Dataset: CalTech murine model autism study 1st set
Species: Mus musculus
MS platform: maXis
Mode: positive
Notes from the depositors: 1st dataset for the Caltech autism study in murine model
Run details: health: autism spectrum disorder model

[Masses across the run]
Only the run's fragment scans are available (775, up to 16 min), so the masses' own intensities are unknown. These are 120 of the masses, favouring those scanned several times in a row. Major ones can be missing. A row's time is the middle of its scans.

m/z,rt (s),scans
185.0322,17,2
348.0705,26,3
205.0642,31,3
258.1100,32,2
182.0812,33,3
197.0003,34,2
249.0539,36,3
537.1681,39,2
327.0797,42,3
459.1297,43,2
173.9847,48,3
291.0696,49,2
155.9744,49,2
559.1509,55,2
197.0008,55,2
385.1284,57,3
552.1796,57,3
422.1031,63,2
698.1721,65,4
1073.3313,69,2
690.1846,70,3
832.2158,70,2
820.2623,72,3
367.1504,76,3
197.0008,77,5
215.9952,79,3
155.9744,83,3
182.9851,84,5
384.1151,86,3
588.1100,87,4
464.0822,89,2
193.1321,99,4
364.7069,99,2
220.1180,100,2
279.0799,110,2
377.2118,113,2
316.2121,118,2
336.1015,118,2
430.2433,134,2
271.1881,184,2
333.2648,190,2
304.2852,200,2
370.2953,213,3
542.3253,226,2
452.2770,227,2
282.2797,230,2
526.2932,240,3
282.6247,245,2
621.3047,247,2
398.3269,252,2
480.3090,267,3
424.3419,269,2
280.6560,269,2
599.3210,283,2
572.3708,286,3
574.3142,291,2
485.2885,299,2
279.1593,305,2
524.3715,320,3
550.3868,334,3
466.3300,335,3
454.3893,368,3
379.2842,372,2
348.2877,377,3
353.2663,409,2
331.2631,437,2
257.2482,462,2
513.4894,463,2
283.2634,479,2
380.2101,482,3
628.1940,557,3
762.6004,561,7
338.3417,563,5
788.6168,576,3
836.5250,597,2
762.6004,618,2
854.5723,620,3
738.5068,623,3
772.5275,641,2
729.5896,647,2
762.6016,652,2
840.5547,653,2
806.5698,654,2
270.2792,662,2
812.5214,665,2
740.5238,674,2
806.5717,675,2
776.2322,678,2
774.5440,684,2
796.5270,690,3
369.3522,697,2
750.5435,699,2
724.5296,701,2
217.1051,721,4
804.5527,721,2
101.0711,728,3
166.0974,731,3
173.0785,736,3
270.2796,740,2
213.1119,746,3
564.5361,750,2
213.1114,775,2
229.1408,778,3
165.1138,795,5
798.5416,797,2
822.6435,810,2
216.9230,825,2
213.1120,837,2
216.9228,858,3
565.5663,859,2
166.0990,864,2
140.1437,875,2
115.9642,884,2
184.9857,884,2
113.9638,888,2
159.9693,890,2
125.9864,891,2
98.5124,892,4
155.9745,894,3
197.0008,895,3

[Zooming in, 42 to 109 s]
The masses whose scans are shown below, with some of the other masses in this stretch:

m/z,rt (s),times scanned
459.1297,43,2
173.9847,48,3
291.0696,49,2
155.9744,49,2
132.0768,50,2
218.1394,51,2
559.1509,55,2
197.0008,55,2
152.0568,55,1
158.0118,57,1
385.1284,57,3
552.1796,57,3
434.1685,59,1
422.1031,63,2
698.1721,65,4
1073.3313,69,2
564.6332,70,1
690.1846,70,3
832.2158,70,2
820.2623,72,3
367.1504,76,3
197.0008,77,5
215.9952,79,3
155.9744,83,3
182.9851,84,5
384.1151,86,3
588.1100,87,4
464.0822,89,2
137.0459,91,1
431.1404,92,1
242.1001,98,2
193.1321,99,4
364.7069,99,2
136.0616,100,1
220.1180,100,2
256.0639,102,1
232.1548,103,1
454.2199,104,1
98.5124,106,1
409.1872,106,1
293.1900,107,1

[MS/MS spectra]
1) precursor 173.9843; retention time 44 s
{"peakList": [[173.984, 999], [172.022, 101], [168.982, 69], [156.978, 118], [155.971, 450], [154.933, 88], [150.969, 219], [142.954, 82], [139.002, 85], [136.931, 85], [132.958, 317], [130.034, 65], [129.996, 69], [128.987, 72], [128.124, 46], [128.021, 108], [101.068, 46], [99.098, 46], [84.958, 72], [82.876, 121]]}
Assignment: Ion formula probably C5H4NO4S+. A better scan would help confirm this.

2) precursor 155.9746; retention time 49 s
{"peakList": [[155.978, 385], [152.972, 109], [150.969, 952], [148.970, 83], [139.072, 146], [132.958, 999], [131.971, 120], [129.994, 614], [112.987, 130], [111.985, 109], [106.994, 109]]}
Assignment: Likely inorganic or metal-containing ion. Confidence 0.80.

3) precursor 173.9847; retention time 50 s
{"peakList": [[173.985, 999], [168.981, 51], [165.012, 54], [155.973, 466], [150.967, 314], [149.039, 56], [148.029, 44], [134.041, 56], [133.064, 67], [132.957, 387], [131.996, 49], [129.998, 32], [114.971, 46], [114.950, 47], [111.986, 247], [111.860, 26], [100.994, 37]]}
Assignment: Likely inorganic or metal-containing ion. Confidence 0.80.

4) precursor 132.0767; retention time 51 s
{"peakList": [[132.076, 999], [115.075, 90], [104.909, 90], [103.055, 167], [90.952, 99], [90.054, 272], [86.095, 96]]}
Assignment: Ion formula C4H10N3O2+; adduct and structure open. A better scan would help confirm this.

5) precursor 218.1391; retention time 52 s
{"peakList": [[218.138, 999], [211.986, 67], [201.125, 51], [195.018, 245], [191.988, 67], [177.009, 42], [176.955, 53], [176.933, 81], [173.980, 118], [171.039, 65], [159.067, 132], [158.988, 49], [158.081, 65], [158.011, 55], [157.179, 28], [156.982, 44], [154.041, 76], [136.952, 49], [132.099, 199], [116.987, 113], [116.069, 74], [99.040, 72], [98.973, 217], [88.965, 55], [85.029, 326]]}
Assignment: Ion formula probably C10H20NO4+.

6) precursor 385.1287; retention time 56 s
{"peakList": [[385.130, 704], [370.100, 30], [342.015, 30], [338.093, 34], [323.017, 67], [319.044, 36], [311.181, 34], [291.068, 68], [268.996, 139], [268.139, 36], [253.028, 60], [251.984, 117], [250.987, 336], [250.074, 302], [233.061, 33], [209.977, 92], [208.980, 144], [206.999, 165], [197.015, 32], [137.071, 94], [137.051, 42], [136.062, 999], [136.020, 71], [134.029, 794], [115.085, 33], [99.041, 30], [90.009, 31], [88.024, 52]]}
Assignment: Tentatively S-adenosylhomocysteine, Nc1ncnc2c1ncn2C1OC(CSCCC(N)C(=O)O)C(O)C1O (C14H20N6O5S, [M+H]+). Confidence 0.60. Class: 5'-deoxyribonucleosides.
Fragment ions:
136.062 = C5H6N5+
137.071 = C7H9N2O+
268.996 = C8H5N4O5S+
385.130 = precursor
Ranked candidates for C14H20N6O5S [M+H]+:
S-adenosylhomocysteine, Nc1ncnc2c1ncn2C1OC(CSCCC(N)C(=O)O)C(O)C1O (0.60)
not listed (0.40)

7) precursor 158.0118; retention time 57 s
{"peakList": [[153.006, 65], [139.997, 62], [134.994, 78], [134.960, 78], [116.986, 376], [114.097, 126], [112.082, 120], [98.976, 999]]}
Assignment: Likely calcium adduct ion: CaC4H8NO3+. Confidence 0.91.

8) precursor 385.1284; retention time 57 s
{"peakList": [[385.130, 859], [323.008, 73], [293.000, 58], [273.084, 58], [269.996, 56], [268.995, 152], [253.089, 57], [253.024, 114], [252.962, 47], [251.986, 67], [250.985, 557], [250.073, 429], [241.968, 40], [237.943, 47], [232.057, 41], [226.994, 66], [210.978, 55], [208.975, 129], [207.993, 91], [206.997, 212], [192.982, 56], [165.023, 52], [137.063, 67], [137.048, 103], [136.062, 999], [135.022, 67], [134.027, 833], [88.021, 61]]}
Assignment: Tentatively S-adenosylhomocysteine, Nc1ncnc2c1ncn2C1OC(CSCCC(N)C(=O)O)C(O)C1O (C14H20N6O5S, [M+H]+). Confidence 0.60. Class: 5'-deoxyribonucleosides.
Fragment ions:
88.021 = C3H6NS+
134.027 = C4H8NO2S+
136.062 = C5H6N5+
165.023 = C6H5N4S+
253.024 = C8H7N5O3S+•
268.995 = C8H5N4O5S+
385.130 = precursor
Ranked candidates for C14H20N6O5S [M+H]+:
S-adenosylhomocysteine, Nc1ncnc2c1ncn2C1OC(CSCCC(N)C(=O)O)C(O)C1O (0.60)
not listed (0.40)

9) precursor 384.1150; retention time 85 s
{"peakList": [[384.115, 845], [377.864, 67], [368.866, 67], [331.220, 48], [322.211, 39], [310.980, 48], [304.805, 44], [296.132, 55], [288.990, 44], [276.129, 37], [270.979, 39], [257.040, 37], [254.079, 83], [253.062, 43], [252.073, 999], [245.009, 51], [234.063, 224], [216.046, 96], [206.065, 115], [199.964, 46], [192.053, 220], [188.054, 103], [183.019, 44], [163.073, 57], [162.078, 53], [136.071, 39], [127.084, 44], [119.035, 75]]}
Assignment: C14H17N5O8, seen as [M+H]+; assigned to S-N6-succinyladenosine, O=C(O)CC(Nc1ncnc2c1ncn2C1OC(CO)C(O)C1O)C(=O)O. Confidence 0.96. Class: Purine nucleosides.
Fragment ions:
119.035 = C5H3N4+
162.078 = C7H8N5+
188.054 = C7H10NO5+
192.053 = C9H8N2O3+•
216.046 = C3H10N3O8+
252.073 = C9H10N5O4+
296.132 = C12H18N5O4+
384.115 = precursor
Ranked candidates for C14H17N5O8 [M+H]+:
S-N6-succinyladenosine, O=C(O)CC(Nc1ncnc2c1ncn2C1OC(CO)C(O)C1O)C(=O)O (0.96)
not listed (0.04)

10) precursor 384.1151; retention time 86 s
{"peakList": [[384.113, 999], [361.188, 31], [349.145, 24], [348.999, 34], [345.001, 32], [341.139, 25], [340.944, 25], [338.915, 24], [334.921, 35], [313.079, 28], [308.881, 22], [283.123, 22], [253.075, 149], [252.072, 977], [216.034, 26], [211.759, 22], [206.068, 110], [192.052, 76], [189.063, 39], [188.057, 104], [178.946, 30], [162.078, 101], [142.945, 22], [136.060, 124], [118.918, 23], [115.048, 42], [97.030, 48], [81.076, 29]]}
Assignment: Level 3: C14H17N5O8 | [M+H]+ | S-N6-succinyladenosine or isomer | c1nc(NC(CC(=O)O)C(=O)O)c2ncn(C3OC(CO)C(O)C3O)c2n1. (Nucleosides, nucleotides, and analogues / Purine nucleosides).
Fragment ions:
136.060 = C4H10NO4+
188.057 = C8H6N5O+
192.052 = C7H6N5O2+
252.072 = C9H10N5O4+
384.113 = precursor

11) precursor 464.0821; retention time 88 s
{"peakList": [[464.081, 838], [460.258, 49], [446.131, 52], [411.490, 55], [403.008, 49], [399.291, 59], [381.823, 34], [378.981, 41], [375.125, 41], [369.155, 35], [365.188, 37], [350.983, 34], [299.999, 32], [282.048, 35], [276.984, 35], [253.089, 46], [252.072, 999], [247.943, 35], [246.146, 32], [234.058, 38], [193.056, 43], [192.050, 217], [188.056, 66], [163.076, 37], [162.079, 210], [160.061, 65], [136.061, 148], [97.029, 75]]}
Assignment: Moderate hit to 2-[[9-[(2S,3S,4R,5R)-3,4-dihydroxy-5-(phosphonooxymethyl)oxolan-2-yl]purin-6-yl]amino]butanedioic acid, O=C(O)CC(Nc1ncnc2c1ncn2C1OC(COP(=O)(O)O)C(O)C1O)C(=O)O; C14H18N5O11P as [M+H]+. The formula is firmer than the structure. Class: Nucleosides, nucleotides, and analogues > Purine nucleotides.
Fragment ions:
136.061 = C5H6N5+
464.081 = precursor

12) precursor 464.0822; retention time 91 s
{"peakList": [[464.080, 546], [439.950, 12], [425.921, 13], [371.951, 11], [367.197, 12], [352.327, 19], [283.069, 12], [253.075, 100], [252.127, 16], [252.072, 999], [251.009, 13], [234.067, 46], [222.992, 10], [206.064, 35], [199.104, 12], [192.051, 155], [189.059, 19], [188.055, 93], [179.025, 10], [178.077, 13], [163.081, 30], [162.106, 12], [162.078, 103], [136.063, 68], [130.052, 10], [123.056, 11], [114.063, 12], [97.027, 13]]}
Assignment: [M+H]+ of 2-[[9-[(2S,3S,4R,5R)-3,4-dihydroxy-5-(phosphonooxymethyl)oxolan-2-yl]purin-6-yl]amino]butanedioic acid (C14H18N5O11P); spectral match. OP(=O)(O)OCC1OC(n2cnc3c(NC(CC(=O)O)C(=O)O)ncnc32)C(O)C1O. Compound class: Nucleosides, nucleotides, and analogues / Purine nucleotides.

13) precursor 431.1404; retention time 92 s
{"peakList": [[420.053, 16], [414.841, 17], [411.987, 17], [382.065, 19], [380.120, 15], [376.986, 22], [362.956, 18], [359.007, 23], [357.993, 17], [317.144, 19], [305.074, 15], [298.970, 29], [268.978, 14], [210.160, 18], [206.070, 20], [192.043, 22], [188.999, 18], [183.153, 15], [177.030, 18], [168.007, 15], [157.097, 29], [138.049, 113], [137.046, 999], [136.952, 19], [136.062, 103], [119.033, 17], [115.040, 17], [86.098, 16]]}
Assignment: Likely formula C16H22N4O10 ([M+H]+, ion C16H23N4O10+). Confidence 0.94.
Fragment ions:
136.062 = C7H8N2O+•
137.046 = C5H5N4O+

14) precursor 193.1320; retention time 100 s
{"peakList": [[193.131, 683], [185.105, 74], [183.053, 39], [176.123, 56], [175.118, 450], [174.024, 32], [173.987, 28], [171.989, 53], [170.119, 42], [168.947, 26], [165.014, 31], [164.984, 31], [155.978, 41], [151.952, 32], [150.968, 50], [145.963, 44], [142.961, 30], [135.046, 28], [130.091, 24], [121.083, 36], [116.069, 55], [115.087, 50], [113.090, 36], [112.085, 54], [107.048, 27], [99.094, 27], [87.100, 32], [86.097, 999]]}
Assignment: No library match. No formula scored well. Fragments with one fitting formula: 115.087 C5H11N2O+, 86.097 C5H12N+. Often a marker: 86.097 (leucine or isoleucine immonium); isomers are possible.

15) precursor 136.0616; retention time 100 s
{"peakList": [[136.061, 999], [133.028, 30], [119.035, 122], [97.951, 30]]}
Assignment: Ion formula C5H6N5+; adduct and structure open. Confidence 1.00.
Fragment ions:
119.035 = C5H3N4+
136.061 = precursor

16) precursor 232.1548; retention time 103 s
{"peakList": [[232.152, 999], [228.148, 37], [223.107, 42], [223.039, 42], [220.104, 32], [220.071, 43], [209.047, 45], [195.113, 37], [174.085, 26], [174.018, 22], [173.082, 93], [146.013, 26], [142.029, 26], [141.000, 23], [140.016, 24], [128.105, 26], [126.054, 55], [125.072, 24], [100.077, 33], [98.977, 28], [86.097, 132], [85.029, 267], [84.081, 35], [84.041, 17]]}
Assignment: Ion formula C11H22NO4+; adduct and structure open. Confidence 0.91.
Fragment ions:
84.081 = C5H10N+
85.029 = C4H5O2+
86.097 = C5H12N+
126.054 = C6H8NO2+
128.105 = C7H14NO+
232.152 = precursor

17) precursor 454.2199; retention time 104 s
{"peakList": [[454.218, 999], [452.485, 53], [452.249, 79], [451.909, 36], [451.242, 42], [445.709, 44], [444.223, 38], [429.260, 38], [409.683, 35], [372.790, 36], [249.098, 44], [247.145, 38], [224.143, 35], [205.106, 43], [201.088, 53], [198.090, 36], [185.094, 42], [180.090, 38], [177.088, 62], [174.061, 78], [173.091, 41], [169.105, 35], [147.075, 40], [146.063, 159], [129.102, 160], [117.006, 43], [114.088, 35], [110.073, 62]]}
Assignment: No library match. No formula scored well. Fragments with one fitting formula: 147.075 C5H11N2O3+, 129.102 C6H13N2O+.

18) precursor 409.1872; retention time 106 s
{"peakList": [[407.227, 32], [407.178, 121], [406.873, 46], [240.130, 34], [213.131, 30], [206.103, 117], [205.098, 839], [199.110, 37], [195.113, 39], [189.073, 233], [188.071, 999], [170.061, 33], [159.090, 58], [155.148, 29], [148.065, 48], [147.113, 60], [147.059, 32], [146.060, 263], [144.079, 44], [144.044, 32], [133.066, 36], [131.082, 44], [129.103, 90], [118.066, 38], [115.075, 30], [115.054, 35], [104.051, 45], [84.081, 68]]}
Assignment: Ion formula C22H25N4O4+; adduct and structure open.

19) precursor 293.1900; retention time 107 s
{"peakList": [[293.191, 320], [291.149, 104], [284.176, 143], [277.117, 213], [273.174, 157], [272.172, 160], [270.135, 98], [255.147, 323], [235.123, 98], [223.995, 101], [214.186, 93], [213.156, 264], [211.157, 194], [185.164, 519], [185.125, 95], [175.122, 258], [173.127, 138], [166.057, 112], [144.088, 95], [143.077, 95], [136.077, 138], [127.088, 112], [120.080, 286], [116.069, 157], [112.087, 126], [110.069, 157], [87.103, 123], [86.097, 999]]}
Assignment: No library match. No formula scored well. Fragments with one fitting formula: 116.069 C5H10NO2+, 86.097 C5H12N+. Often a marker: 86.097 (leucine or isoleucine immonium); isomers are possible.

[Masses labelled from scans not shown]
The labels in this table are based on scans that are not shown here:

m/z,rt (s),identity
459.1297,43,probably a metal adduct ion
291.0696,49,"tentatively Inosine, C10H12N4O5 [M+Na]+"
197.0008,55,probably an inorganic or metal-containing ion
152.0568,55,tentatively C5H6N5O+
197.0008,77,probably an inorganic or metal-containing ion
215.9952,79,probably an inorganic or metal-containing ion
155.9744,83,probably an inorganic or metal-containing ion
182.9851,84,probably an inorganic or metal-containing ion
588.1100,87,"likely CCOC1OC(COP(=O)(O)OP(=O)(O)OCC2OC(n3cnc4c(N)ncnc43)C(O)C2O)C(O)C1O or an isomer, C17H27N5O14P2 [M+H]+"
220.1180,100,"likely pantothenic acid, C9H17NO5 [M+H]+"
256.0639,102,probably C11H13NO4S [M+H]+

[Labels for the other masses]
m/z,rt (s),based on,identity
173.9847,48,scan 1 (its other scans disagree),tentatively C5H4NO4S+
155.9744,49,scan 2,probably an inorganic or metal-containing ion
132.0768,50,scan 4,probably C4H10N3O2+
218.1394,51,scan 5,tentatively C10H20NO4+
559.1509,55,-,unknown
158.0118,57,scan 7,probably a calcium adduct ion
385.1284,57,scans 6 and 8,"tentatively S-adenosylhomocysteine, C14H20N6O5S [M+H]+"
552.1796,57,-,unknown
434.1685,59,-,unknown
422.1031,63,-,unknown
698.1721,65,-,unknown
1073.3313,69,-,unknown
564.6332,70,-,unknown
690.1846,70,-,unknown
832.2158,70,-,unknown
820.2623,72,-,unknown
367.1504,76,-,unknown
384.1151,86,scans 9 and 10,"S-N6-succinyladenosine, C14H17N5O8 [M+H]+"
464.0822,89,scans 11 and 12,"putatively 2-[[9-[(2S,3S,4R,5R)-3,4-dihydroxy-5-(phosphonooxymethyl)oxolan-2-yl]purin-6-yl]amino]butanedioic acid, C14H18N5O11P [M+H]+"
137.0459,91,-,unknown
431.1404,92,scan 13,probably C16H22N4O10 [M+H]+
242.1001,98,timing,probably [M+Na]+ of the molecule that gives 220.1180 (likely pantothenic acid)
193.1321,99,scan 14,unknown
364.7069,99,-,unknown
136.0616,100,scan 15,C5H6N5+
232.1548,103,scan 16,C11H22NO4+
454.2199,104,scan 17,unknown
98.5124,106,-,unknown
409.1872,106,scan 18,probably C22H25N4O4+
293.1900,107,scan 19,unknown

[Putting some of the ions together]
- At 100 s, 2 masses probably come from one molecule, likely pantothenic acid (C9H17NO5): 220.1180 [M+H]+ and 242.1001 [M+Na]+.